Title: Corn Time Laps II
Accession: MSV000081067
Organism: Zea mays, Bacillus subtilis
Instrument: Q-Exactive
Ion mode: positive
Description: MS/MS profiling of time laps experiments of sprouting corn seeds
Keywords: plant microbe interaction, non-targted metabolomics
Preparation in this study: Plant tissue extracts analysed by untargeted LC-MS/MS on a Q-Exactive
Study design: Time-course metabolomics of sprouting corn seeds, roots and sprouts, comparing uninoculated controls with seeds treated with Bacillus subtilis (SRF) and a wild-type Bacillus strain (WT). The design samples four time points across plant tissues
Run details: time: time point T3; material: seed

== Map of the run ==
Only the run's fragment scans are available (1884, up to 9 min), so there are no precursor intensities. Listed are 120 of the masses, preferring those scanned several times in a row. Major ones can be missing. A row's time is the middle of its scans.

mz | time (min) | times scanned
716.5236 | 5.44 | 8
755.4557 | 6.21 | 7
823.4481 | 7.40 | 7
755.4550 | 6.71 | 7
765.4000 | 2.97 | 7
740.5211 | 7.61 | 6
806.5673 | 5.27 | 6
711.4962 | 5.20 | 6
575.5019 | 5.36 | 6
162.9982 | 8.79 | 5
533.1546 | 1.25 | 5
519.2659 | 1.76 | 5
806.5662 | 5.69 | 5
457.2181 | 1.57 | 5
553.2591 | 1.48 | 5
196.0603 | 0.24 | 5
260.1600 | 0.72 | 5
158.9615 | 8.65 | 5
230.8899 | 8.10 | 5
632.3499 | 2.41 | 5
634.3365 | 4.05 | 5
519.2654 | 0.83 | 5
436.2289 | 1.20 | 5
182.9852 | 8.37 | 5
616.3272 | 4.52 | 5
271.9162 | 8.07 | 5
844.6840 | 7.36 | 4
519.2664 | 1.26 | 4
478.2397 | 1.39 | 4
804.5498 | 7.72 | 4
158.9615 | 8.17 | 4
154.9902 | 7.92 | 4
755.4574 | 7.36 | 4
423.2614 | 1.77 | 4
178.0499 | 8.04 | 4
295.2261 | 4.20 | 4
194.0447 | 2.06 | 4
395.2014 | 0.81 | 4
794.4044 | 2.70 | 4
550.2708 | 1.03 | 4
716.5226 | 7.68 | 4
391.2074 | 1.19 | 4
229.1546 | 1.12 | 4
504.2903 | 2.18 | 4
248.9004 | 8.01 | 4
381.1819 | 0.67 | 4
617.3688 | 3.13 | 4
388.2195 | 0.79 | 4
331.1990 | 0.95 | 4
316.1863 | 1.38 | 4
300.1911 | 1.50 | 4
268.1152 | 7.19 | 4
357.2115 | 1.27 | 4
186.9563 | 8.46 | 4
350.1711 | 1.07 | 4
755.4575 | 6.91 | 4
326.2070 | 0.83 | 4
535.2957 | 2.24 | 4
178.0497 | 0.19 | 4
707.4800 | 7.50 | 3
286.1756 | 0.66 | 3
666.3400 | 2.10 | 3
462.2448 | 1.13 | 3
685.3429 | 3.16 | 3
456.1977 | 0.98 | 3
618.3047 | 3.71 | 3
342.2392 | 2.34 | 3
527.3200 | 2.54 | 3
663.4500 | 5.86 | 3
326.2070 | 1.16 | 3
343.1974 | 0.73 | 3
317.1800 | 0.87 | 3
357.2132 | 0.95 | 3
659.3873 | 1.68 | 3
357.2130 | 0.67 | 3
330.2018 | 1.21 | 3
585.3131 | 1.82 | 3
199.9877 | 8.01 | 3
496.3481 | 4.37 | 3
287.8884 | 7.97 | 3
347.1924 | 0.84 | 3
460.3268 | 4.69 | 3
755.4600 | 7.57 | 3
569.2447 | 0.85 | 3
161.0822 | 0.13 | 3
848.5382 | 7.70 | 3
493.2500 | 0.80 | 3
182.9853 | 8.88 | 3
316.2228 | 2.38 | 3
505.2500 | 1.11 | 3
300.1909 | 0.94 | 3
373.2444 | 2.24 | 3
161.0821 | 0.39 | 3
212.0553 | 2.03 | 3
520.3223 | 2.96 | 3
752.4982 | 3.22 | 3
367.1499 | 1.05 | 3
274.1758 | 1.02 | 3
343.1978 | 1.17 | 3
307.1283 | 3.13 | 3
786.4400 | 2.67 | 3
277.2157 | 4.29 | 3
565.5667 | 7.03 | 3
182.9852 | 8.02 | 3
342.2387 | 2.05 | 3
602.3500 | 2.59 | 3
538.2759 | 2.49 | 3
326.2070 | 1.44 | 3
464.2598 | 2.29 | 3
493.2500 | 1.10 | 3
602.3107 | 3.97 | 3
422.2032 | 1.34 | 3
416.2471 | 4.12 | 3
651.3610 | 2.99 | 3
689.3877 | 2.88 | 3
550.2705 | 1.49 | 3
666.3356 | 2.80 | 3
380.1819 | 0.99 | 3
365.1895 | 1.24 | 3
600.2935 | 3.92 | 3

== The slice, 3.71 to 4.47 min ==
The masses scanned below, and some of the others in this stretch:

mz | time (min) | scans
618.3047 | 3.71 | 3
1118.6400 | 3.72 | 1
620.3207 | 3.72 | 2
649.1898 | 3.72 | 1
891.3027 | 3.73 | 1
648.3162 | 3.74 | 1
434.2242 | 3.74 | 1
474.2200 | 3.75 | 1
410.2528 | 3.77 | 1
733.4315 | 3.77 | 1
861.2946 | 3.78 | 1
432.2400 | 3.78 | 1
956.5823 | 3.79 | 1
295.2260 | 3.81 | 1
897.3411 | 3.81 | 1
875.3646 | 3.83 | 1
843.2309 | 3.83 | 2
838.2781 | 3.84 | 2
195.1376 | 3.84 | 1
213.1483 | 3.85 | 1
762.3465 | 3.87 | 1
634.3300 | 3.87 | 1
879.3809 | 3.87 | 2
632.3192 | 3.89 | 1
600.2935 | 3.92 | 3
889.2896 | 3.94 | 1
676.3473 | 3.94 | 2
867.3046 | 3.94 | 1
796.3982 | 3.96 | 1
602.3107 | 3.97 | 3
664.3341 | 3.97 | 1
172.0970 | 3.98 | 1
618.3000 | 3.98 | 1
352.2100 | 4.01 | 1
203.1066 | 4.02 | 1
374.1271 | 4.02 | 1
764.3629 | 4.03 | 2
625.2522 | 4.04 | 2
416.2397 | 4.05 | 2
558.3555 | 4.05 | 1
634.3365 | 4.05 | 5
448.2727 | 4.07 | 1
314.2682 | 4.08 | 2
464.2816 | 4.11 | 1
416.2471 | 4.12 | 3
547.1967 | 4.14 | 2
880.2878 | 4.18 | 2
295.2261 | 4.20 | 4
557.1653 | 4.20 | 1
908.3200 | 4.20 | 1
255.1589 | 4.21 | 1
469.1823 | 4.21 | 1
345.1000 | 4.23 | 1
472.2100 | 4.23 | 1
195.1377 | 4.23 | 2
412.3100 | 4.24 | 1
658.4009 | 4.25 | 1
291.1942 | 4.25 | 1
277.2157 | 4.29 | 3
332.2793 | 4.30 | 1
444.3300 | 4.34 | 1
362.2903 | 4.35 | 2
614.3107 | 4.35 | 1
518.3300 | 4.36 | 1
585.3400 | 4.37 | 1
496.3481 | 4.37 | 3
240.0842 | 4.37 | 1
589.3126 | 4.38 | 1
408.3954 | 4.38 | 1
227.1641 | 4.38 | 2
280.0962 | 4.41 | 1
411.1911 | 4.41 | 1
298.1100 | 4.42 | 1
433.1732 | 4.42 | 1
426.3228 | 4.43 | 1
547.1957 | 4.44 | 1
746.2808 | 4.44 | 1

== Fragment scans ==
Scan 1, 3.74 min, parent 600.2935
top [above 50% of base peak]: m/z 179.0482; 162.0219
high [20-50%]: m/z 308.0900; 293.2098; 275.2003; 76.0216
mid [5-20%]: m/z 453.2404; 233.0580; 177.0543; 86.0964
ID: Tentative composition C28H46N3O9S+.
Assigned peaks:
- 76.0216 C2H6NS+
- 86.0964 C5H12N+
- 162.0219 C5H8NO3S+
- 177.0543 C10H9O3+
- 275.2003 C18H27O2+
- 293.2098 C18H29O3+

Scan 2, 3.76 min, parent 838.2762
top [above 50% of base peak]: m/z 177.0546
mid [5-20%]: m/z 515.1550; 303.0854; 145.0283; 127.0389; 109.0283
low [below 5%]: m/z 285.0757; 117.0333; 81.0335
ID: [M+NH4]+ of C38H44O20: Smiglaside C (Not validated), COc1cc(C=CC(=O)OCC2OC(CO)(OC3OC(COC(C)=O)C(OC(C)=O)C(O)C3OC(C)=O)C(OC(=O)C=Cc3ccc(O)c(OC)c3)C2O)ccc1O, or an isomer much like it.
Possible structures for C38H44O20 [M+NH4]+ (probability):
- Smiglaside C (Not validated), COc1cc(C=CC(=O)OCC2OC(CO)(OC3OC(COC(C)=O)C(OC(C)=O)C(O)C3OC(C)=O)C(OC(=O)C=Cc3ccc(O)c(OC)c3)C2O)ccc1O, p=0.35
- COc1cc(C=CC(=O)OCC2OC(COC(C)=O)(OC3OC(COC(C)=O)C(O)C(O)C3O)C(OC(=O)C=Cc3ccc(O)c(OC)c3)C2OC(C)=O)ccc1O, p=0.03
- something else, p=0.62
Assigned peaks:
- 109.0283 C6H5O2+
- 127.0389 C6H7O3+
- 145.0283 C9H5O2+
- 177.0546 C10H9O3+
- 303.0854 C16H15O6+
- 515.1550 C26H27O11+

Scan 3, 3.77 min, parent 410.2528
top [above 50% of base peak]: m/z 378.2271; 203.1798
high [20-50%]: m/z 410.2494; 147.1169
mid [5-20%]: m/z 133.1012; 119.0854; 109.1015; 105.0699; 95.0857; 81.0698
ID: Tentative composition C22H36NO6+. This ion alone may not settle the call.
Assigned peaks:
- 81.0698 C6H9+
- 95.0857 C7H11+
- 105.0699 C8H9+
- 109.1015 C8H13+
- 119.0854 C9H11+
- 133.1012 C10H13+
- 147.1169 C11H15+
- 203.1798 C15H23+
- 378.2271 C21H32NO5+
- 410.2494 C22H36NO6+ (precursor)

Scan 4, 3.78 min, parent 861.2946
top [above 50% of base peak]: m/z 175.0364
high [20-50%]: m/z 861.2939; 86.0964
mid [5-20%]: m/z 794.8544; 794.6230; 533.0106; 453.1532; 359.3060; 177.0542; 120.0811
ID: Small ions: 120.0811 C8H10N+, 86.0964 C5H12N+. No formula scored well. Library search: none.

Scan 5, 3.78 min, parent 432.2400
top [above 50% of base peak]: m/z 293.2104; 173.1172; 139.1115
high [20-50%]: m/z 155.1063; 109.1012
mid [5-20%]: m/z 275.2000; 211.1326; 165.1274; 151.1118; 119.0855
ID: Small ions: 119.0855 C9H11+, 109.1012 C8H13+. Tentative formulas, best first: C21H38NO6S+, score 0.44. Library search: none.

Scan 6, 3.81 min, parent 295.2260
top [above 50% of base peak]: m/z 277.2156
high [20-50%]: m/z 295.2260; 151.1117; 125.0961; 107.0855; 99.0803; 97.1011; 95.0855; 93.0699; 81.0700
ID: Ion formula C18H31O3+; adduct and structure open. Possibly formed in the source.
Assigned peaks:
- 81.0700 C6H9+
- 93.0699 C7H9+
- 95.0855 C7H11+
- 97.1011 C7H13+
- 99.0803 C6H11O+
- 107.0855 C8H11+
- 125.0961 C8H13O+
- 151.1117 C10H15O+
- 277.2156 C18H29O2+
- 295.2260 C18H31O3+ (precursor)

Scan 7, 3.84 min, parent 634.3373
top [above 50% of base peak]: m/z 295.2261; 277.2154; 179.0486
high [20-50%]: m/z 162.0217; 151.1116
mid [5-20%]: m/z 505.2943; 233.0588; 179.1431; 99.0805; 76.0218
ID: Likely formula C29H51N3O10S ([M+H]+, ion C29H52N3O10S+). Likely class: Carboxylic acids and derivatives. This scan alone may not settle the call.
Possible structures for C29H51N3O10S [M+H]+ (probability):
- CCCCCC(O)C(CC(=O)CCCCCCCCC(=O)OC)SCC(NC(=O)CCC(N)C(=O)O)C(=O)NCC(=O)O (in silico), p=0.11
- CCCCCC(=O)CC(SCC(NC(=O)CCC(N)C(=O)O)C(=O)NCC(=O)O)C(O)CCCCCCCCC(=O)OC (in silico), p=0.04
- something else, p=0.85
Assigned peaks:
- 76.0218 C2H6NS+
- 99.0805 C6H11O+
- 151.1116 C10H15O+
- 162.0217 C5H8NO3S+
- 179.1431 C12H19O+
- 277.2154 C18H29O2+
- 295.2261 C18H31O3+
- 505.2943 C24H45N2O7S+

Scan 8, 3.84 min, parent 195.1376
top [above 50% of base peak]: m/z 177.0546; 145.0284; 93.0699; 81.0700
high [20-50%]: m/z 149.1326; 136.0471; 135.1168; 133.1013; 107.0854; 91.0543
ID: Ion formula C12H19O2+; adduct and structure open.
Assigned peaks:
- 81.0700 C6H9+
- 91.0543 C7H7+
- 93.0699 C7H9+
- 107.0854 C8H11+
- 133.1013 C10H13+
- 135.1168 C10H15+
- 149.1326 C11H17+

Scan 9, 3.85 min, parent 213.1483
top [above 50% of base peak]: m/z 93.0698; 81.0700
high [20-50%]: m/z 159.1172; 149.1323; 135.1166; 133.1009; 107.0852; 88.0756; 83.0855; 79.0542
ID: Ion formula C12H21O3+; adduct and structure open.
Assigned peaks:
- 79.0542 C6H7+
- 81.0700 C6H9+
- 83.0855 C6H11+
- 93.0698 C7H9+
- 107.0852 C8H11+
- 133.1009 C10H13+
- 135.1166 C10H15+
- 149.1323 C11H17+
- 159.1172 C12H15+

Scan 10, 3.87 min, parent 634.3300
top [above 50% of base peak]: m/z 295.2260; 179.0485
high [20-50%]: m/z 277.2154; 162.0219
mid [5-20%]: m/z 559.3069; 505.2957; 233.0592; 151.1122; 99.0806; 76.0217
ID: Small ions: 151.1122 C10H15O+. No formula scored well. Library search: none.

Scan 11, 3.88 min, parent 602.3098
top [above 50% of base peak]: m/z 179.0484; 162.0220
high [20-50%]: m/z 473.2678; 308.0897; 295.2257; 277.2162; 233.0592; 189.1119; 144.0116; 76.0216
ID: Likely formula C28H47N3O9S ([M+H]+, ion C28H48N3O9S+).
Possible structures for C28H47N3O9S [M+H]+ (probability):
- CCCCCC(=O)CC(C=CCCCCCCCC(=O)O)SCC(NC(=O)CCC(N)C(=O)O)C(=O)NCC(=O)O (in silico), p=0.06
- CCCCCC=CC(CC(=O)CCCCCCCC(=O)O)SCC(NC(=O)CCC(N)C(=O)O)C(=O)NCC(=O)O (in silico), p=0.06
- something else, p=0.88
Assigned peaks:
- 76.0216 C2H6NS+
- 144.0116 C5H6NO2S+
- 162.0220 C5H8NO3S+
- 189.1119 C9H17O4+
- 277.2162 C18H29O2+
- 295.2257 C18H31O3+
- 473.2678 C23H41N2O6S+

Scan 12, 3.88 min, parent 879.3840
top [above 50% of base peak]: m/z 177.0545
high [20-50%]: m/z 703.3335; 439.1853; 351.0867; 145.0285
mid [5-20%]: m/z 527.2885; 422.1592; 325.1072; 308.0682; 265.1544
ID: Likely formula C48H54N4O12 ([M+H]+, ion C48H55N4O12+). This scan alone may not settle the call.
Assigned peaks:
- 145.0285 C9H5O2+
- 177.0545 C10H9O3+
- 265.1544 C14H21N2O3+
- 422.1592 C24H24NO6+

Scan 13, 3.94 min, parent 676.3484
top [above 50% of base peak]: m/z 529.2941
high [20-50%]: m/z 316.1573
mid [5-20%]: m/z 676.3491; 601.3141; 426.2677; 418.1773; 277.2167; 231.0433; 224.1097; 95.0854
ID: Neutral losses: C2H5NO2 to 601.3141. Small ions: 95.0854 C7H11+. No formula scored well. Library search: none.

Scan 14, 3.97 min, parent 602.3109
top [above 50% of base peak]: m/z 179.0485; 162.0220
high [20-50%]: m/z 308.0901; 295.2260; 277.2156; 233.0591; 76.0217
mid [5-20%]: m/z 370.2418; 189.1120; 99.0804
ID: Likely formula C28H47N3O9S ([M+H]+, ion C28H48N3O9S+).
Possible structures for C28H47N3O9S [M+H]+ (probability):
- CCCCCC(=O)CC(C=CCCCCCCCC(=O)O)SCC(NC(=O)CCC(N)C(=O)O)C(=O)NCC(=O)O (in silico), p=0.06
- CCCCCC=CC(CC(=O)CCCCCCCC(=O)O)SCC(NC(=O)CCC(N)C(=O)O)C(=O)NCC(=O)O (in silico), p=0.06
- something else, p=0.88
Assigned peaks:
- 76.0217 C2H6NS+
- 99.0804 C6H11O+
- 162.0220 C5H8NO3S+
- 189.1120 C9H17O4+
- 277.2156 C18H29O2+
- 295.2260 C18H31O3+

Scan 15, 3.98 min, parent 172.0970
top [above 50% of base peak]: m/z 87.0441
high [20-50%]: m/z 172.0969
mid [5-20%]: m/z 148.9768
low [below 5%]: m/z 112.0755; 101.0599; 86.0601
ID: Ion formula C8H14NO3+; adduct and structure open.
Assigned peaks:
- 87.0441 C4H7O2+
- 172.0969 C8H14NO3+ (precursor)

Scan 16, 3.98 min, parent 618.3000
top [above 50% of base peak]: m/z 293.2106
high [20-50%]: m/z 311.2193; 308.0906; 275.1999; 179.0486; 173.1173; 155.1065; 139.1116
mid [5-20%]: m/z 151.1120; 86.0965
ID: Tentative composition C28H48N3O10S+. This scan alone may not settle the call.
Assigned peaks:
- 86.0965 C5H12N+
- 139.1116 C9H15O+
- 151.1120 C10H15O+
- 155.1065 C9H15O2+
- 173.1173 C9H17O3+
- 275.1999 C18H27O2+
- 293.2106 C18H29O3+

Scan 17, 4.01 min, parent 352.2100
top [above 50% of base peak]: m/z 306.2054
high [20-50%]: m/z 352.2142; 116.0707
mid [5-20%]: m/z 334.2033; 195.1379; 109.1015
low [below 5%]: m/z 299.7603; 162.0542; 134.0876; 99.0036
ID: Likely formula C19H29NO5 ([M+H]+, ion C19H30NO5+).
Assigned peaks:
- 109.1015 C8H13+
- 116.0707 C5H10NO2+
- 162.0542 C9H8NO2+
- 195.1379 C12H19O2+
- 306.2054 C18H28NO3+
- 334.2033 C19H28NO4+
- 352.2142 C19H30NO5+ (precursor)

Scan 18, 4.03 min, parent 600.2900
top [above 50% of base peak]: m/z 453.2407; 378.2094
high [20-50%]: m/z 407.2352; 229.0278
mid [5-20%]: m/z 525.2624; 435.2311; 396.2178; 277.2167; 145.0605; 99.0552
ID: Small ions: 145.0605 C5H9N2O3+, 99.0552 C4H7N2O+. No formula scored well. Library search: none.

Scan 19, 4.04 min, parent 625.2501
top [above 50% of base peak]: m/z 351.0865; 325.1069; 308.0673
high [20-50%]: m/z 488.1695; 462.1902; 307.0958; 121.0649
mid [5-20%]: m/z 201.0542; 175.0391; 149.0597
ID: Likely Grossamide or its isomer, COc1cc(C2Oc3c(OC)cc(C=CC(=O)NCCc4ccc(O)cc4)cc3C2C(=O)NCCc2ccc(O)cc2)ccc1O or a close isomer (C36H36N2O8, [M+H]+).
Possible structures for C36H36N2O8 [M+H]+ (probability):
- Grossamide or its isomer, COc1cc(C2Oc3c(OC)cc(C=CC(=O)NCCc4ccc(O)cc4)cc3C2C(=O)NCCc2ccc(O)cc2)ccc1O, p=0.36
- COc1cc(C=C(C(=O)NCCc2ccc(O)cc2)C(=Cc2ccc(O)c(OC)c2)C(=O)NCCc2ccc(O)cc2)ccc1O, p=0.05
- COc1cc(O)cc(C2Oc3c(OC)cc(C=CC(=O)NCCc4ccc(O)cc4)cc3C2C(=O)NCCc2ccc(O)cc2)c1, p=0.03
- something else, p=0.56
Assigned peaks:
- 121.0649 C8H9O+
- 149.0597 C9H9O2+
- 175.0391 C10H7O3+
- 201.0542 C12H9O3+
- 307.0958 C19H15O4+
- 308.0673 C18H12O5+•
- 325.1069 C19H17O5+
- 351.0865 C20H15O6+
- 462.1902 C27H28NO6+
- 488.1695 C28H26NO7+

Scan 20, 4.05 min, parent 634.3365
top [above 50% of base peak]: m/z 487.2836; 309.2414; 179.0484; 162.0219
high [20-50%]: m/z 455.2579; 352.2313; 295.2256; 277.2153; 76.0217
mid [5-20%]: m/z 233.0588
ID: Tentative composition C29H52N3O10S+.
Possible structures for C29H51N3O10S [M+H]+ (probability):
- CCCCCC(O)C(CC(=O)CCCCCCCCC(=O)OC)SCC(NC(=O)CCC(N)C(=O)O)C(=O)NCC(=O)O (in silico), p=0.08
- CCCCCCC(=O)CC(SCC(NC(=O)CCC(N)C(=O)O)C(=O)NCC(=O)O)C(O)CCCCCCCC(=O)OC (in silico), p=0.04
- something else, p=0.88
Assigned peaks:
- 76.0217 C2H6NS+
- 162.0219 C5H8NO3S+
- 277.2153 C18H29O2+
- 295.2256 C18H31O3+
- 309.2414 C19H33O3+

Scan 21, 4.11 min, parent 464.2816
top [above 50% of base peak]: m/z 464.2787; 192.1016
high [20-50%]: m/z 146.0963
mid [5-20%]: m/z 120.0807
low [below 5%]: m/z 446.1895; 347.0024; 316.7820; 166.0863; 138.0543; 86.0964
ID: Tentative composition C29H38NO4+.
Possible structures for C29H37NO4 [M+H]+ (probability):
- CC12CCC3c4ccc(OCCNC(Cc5ccccc5)C(=O)O)cc4CCC3C1CCC2O (in silico), p=0.14
- something else, p=0.86
Assigned peaks:
- 86.0964 C5H12N+
- 120.0807 C8H10N+
- 138.0543 C7H8NO2+
- 146.0963 C10H12N+
- 166.0863 C9H12NO2+
- 192.1016 C11H14NO2+
- 464.2787 C29H38NO4+ (precursor)

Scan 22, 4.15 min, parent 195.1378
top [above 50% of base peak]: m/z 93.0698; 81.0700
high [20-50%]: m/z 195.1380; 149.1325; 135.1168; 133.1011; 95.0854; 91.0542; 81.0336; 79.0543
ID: Ion formula C12H19O2+; adduct and structure open.
Assigned peaks:
- 79.0543 C6H7+
- 81.0336 C5H5O+
- 81.0700 C6H9+
- 91.0542 C7H7+
- 93.0698 C7H9+
- 95.0854 C7H11+
- 133.1011 C10H13+
- 135.1168 C10H15+
- 149.1325 C11H17+
- 195.1380 C12H19O2+ (precursor)

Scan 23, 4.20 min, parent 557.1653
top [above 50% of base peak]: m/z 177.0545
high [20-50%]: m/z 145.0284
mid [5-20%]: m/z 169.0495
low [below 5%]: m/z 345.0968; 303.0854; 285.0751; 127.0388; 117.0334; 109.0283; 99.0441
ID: Ion formula C28H29O12+; adduct and structure open.
Assigned peaks:
- 145.0284 C9H5O2+
- 169.0495 C8H9O4+
- 177.0545 C10H9O3+

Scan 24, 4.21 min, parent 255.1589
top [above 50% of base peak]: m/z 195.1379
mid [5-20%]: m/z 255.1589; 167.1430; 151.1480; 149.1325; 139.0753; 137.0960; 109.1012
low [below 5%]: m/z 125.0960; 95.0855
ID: Ion formula C14H23O4+; adduct and structure open.
Assigned peaks:
- 95.0855 C7H11+
- 109.1012 C8H13+
- 125.0960 C8H13O+
- 137.0960 C9H13O+
- 139.0753 C8H11O2+
- 149.1325 C11H17+
- 151.1480 C11H19+
- 167.1430 C11H19O+
- 195.1379 C12H19O2+
- 255.1589 C14H23O4+ (precursor)

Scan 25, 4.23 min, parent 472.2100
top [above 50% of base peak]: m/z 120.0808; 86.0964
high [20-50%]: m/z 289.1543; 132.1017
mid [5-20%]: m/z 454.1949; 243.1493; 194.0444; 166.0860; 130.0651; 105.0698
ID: Small ions: 130.0651 C9H8N+, 120.0808 C8H10N+, 105.0698 C8H9+, 86.0964 C5H12N+. No formula scored well. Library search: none. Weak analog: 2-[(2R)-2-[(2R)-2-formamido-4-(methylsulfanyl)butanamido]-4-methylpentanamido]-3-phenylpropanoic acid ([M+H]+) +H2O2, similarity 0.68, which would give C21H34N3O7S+.

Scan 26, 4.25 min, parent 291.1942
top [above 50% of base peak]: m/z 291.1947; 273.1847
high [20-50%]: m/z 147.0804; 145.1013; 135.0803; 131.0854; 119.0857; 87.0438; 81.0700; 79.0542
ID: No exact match. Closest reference: FA 18:2;O3 ([M+H-2H2O]+ 293.2111), shifted by -2.0157 (-H2). Ion formula C18H27O3+. Treat the relationship as a lead only.
Assigned peaks:
- 79.0542 C6H7+
- 81.0700 C6H9+
- 119.0857 C9H11+
- 131.0854 C10H11+
- 135.0803 C9H11O+
- 145.1013 C11H13+
- 147.0804 C10H11O+
- 273.1847 C18H25O2+
- 291.1947 C18H27O3+ (precursor)

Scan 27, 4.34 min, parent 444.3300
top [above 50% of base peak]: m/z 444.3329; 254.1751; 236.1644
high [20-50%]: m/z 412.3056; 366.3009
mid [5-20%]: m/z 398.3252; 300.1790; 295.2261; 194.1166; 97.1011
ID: Likely formula C24H45NO6 ([M+H]+, ion C24H46NO6+).
Assigned peaks:
- 97.1011 C7H13+
- 194.1166 C11H16NO2+
- 236.1644 C14H22NO2+
- 254.1751 C14H24NO3+
- 295.2261 C18H31O3+
- 300.1790 C15H26NO5+
- 366.3009 C22H40NO3+
- 398.3252 C23H44NO4+
- 412.3056 C23H42NO5+
- 444.3329 C24H46NO6+ (precursor)

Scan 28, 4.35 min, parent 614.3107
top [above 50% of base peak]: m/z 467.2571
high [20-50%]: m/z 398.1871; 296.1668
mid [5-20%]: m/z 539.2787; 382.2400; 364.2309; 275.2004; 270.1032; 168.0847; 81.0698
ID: Tentative composition C29H48N3O9S+. This ion alone may not settle the call.
Assigned peaks:
- 81.0698 C6H9+
- 168.0847 C9H14NS+
- 270.1032 C18H12N3+
- 275.2004 C18H27O2+
- 296.1668 C16H26NO2S+
- 539.2787 C27H43N2O7S+

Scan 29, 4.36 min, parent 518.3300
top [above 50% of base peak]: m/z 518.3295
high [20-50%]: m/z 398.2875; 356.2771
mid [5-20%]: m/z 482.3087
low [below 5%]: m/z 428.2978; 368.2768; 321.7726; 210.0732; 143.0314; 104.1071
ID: Likely formula C24H49NO9 ([M+Na]+, ion C24H49NNaO9+). This ion alone may not settle the call.
Assigned peaks:
- 143.0314 C4H8NaO4+
- 356.2771 C18H39NNaO4+
- 518.3295 C24H49NNaO9+ (precursor)

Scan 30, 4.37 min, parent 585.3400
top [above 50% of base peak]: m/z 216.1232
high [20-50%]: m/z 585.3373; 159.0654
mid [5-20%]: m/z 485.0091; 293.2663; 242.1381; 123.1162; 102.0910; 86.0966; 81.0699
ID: Tentative composition C29H49N2O10+.
Assigned peaks:
- 81.0699 C6H9+
- 86.0966 C5H12N+
- 102.0910 C5H12NO+
- 123.1162 C9H15+
- 159.0654 C7H11O4+
- 216.1232 C10H18NO4+
- 242.1381 C12H20NO4+
- 585.3373 C29H49N2O10+ (precursor)

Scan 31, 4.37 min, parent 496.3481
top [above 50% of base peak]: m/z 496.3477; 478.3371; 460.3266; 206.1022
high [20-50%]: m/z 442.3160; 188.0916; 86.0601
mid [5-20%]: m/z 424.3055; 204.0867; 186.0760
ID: Comes out with scan 29, and the two masses fit one molecule, C24H49NO9, as [M+Na]+ there and [M+H]+ here. So this ion is probably C24H50NO9+.
Assigned peaks:
- 86.0601 C4H8NO+
- 186.0760 C8H12NO4+
- 188.0916 C8H14NO4+
- 204.0867 C8H14NO5+
- 206.1022 C8H16NO5+
- 424.3055 C24H42NO5+
- 442.3160 C24H44NO6+
- 460.3266 C24H46NO7+
- 478.3371 C24H48NO8+
- 496.3477 C24H50NO9+ (precursor)

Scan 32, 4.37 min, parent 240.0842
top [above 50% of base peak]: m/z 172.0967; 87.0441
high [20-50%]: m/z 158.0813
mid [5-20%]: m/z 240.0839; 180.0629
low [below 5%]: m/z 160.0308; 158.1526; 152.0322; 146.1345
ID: Likely formula C9H15NO5 ([M+Na]+, ion C9H15NNaO5+). This ion alone may not settle the call.
Assigned peaks:
- 87.0441 C4H7O2+
- 158.0813 C7H12NO3+
- 172.0967 C8H14NO3+
- 180.0629 C7H11NNaO3+
- 240.0839 C9H15NNaO5+ (precursor)

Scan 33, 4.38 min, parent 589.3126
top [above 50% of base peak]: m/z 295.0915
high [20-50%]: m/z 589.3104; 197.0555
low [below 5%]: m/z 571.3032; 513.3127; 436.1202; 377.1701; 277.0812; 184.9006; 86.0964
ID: Tentative composition C31H45N2O9+.
Assigned peaks:
- 197.0555 C8H9N2O4+
- 295.0915 C13H15N2O6+
- 589.3104 C31H45N2O9+ (precursor)

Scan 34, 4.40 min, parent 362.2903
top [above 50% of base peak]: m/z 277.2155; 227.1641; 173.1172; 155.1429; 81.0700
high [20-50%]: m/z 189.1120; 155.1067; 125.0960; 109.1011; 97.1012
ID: Tentatively the lipid FA 19:1;O3 (C19H36O5, [M+NH4]+).
Assigned peaks:
- 81.0700 C6H9+
- 97.1012 C7H13+
- 109.1011 C8H13+
- 125.0960 C8H13O+
- 155.1067 C9H15O2+
- 155.1429 C10H19O+
- 173.1172 C9H17O3+
- 189.1120 C9H17O4+
- 277.2155 C18H29O2+

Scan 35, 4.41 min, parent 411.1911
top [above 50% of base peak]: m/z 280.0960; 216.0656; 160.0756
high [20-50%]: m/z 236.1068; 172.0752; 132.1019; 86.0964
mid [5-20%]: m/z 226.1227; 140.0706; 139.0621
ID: Likely formula C23H26N2O5 ([M+H]+, ion C23H27N2O5+).
Assigned peaks:
- 86.0964 C5H12N+
- 132.1019 C6H14NO2+
- 139.0621 C7H9NO2+•
- 140.0706 C7H10NO2+
- 160.0756 C10H10NO+
- 172.0752 C11H10NO+
- 216.0656 C12H10NO3+
- 226.1227 C15H16NO+
- 236.1068 C16H14NO+
- 280.0960 C17H14NO3+

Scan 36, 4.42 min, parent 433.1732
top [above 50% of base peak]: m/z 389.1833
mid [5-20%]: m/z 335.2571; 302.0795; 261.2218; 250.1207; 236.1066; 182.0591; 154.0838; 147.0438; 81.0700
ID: Comes out with scan 35, and together they fit one molecule, C23H26N2O5, as [M+H]+ there and [M+Na]+ here. That would make the ion C23H26N2NaO5+.
Assigned peaks:
- 81.0700 C6H9+
- 147.0438 C9H7O2+
- 154.0838 C6H13NNaO2+
- 182.0591 C12H8NO+
- 236.1066 C16H14NO+
- 250.1207 C15H17NNaO+
- 302.0795 C17H13NNaO3+
- 389.1833 C22H26N2NaO3+

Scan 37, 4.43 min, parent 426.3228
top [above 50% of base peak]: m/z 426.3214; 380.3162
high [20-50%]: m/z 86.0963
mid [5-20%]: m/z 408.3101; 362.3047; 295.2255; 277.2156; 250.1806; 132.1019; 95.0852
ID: Ion formula C24H44NO5+; adduct and structure open.
Assigned peaks:
- 86.0963 C5H12N+
- 95.0852 C7H11+
- 132.1019 C6H14NO2+
- 250.1806 C15H24NO2+
- 277.2156 C18H29O2+
- 295.2255 C18H31O3+
- 362.3047 C23H40NO2+
- 380.3162 C23H42NO3+
- 408.3101 C24H42NO4+
- 426.3214 C24H44NO5+ (precursor)

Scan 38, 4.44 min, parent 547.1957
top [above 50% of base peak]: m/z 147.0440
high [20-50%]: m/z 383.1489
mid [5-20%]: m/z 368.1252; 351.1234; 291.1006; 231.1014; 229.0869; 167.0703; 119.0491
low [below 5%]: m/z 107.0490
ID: Likely formula C31H30O9 ([M+H]+, ion C31H31O9+).
Assigned peaks:
- 107.0490 C7H7O+
- 119.0491 C8H7O+
- 147.0440 C9H7O2+
- 167.0703 C9H11O3+
- 229.0869 C14H13O3+
- 231.1014 C14H15O3+
- 291.1006 C19H15O3+
- 351.1234 C21H19O5+
- 383.1489 C22H23O6+

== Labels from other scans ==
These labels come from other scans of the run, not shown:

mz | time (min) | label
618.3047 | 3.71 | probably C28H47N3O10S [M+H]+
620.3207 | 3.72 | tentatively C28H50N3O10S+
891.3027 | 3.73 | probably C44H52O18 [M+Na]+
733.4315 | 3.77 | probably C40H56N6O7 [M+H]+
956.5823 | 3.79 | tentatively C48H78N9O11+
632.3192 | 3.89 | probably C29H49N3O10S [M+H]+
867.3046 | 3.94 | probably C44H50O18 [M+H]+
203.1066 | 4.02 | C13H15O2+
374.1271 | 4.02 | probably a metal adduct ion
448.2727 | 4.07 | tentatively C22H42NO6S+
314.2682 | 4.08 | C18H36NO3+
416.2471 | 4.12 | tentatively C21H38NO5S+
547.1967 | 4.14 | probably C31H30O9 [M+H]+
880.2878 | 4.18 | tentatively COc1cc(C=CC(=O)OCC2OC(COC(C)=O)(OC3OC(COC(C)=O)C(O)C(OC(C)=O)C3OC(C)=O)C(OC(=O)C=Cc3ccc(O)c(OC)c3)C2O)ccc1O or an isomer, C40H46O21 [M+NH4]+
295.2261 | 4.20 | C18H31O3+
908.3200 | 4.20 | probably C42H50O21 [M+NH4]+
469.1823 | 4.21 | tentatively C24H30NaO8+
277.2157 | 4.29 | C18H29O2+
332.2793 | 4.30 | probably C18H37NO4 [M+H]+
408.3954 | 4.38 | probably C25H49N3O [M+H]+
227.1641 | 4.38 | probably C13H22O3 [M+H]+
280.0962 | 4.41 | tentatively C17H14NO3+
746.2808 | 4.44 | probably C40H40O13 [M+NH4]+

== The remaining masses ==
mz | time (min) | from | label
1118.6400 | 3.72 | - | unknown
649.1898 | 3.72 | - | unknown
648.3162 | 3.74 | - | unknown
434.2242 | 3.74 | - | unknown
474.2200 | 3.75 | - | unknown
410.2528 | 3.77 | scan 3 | tentatively C22H36NO6+
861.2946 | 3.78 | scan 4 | unknown
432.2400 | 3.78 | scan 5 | unknown
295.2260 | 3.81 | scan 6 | C18H31O3+
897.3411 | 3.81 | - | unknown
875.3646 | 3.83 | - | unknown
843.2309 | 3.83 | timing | probably [M+Na]+ of the molecule that gives 838.2781 (Smiglaside C (Not validated) or an isomer)
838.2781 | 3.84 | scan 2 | Smiglaside C (Not validated) or an isomer, C38H44O20 [M+NH4]+
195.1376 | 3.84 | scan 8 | C12H19O2+
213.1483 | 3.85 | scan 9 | C12H21O3+
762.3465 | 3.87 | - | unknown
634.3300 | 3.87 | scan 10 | unknown
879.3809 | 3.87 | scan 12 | probably C48H54N4O12 [M+H]+
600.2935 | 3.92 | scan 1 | tentatively C28H46N3O9S+
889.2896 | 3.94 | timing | probably [M+Na]+ of the molecule that gives 867.3046 (C44H50O18)
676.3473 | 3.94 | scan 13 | unknown
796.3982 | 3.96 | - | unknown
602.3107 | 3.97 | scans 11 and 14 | probably C28H47N3O9S [M+H]+
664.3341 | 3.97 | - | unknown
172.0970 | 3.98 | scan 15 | C8H14NO3+
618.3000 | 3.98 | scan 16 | tentatively C28H48N3O10S+
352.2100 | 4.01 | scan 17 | probably C19H29NO5 [M+H]+
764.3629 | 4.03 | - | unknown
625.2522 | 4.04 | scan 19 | likely Grossamide or its isomer, C36H36N2O8 [M+H]+
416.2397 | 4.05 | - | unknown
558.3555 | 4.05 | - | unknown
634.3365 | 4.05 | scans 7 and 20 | probably C29H51N3O10S [M+H]+
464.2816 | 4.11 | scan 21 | tentatively C29H38NO4+
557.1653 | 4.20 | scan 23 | C28H29O12+
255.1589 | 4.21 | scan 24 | C14H23O4+
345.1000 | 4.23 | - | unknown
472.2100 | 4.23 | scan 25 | unknown
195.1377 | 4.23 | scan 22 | C12H19O2+
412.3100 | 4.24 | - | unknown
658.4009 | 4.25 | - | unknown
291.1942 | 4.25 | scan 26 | C18H27O3+
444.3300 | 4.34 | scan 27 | probably C24H45NO6 [M+H]+
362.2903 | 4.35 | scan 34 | tentatively FA 19:1;O3, C19H36O5 [M+NH4]+
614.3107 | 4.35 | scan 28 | tentatively C29H48N3O9S+
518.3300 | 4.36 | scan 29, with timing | probably [M+Na]+ of the molecule that gives 496.3481 (C24H49NO9)
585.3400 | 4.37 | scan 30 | tentatively C29H49N2O10+
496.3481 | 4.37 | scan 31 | probably C24H49NO9 [M+H]+
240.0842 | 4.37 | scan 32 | probably C9H15NO5 [M+Na]+
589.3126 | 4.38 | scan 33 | tentatively C31H45N2O9+
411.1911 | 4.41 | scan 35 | probably C23H26N2O5 [M+H]+
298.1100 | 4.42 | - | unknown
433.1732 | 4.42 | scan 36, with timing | probably [M+Na]+ of the molecule that gives 411.1911 (C23H26N2O5)
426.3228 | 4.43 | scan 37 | C24H44NO5+
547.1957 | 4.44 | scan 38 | probably C31H30O9 [M+H]+

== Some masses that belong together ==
- At 3.84 min, 2 masses probably come from one molecule, Smiglaside C (Not validated) or an isomer (C38H44O20): 838.2781 [M+NH4]+ and 843.2309 [M+Na]+.
- At 3.94 min, 2 masses probably come from one molecule, C44H50O18: 867.3046 [M+H]+ and 889.2896 [M+Na]+.
- At 4.37 min, 2 masses probably come from one molecule, C24H49NO9: 496.3481 [M+H]+ and 518.3300 [M+Na]+.
- At 4.41 min, 2 masses probably come from one molecule, C23H26N2O5: 411.1911 [M+H]+ and 433.1732 [M+Na]+.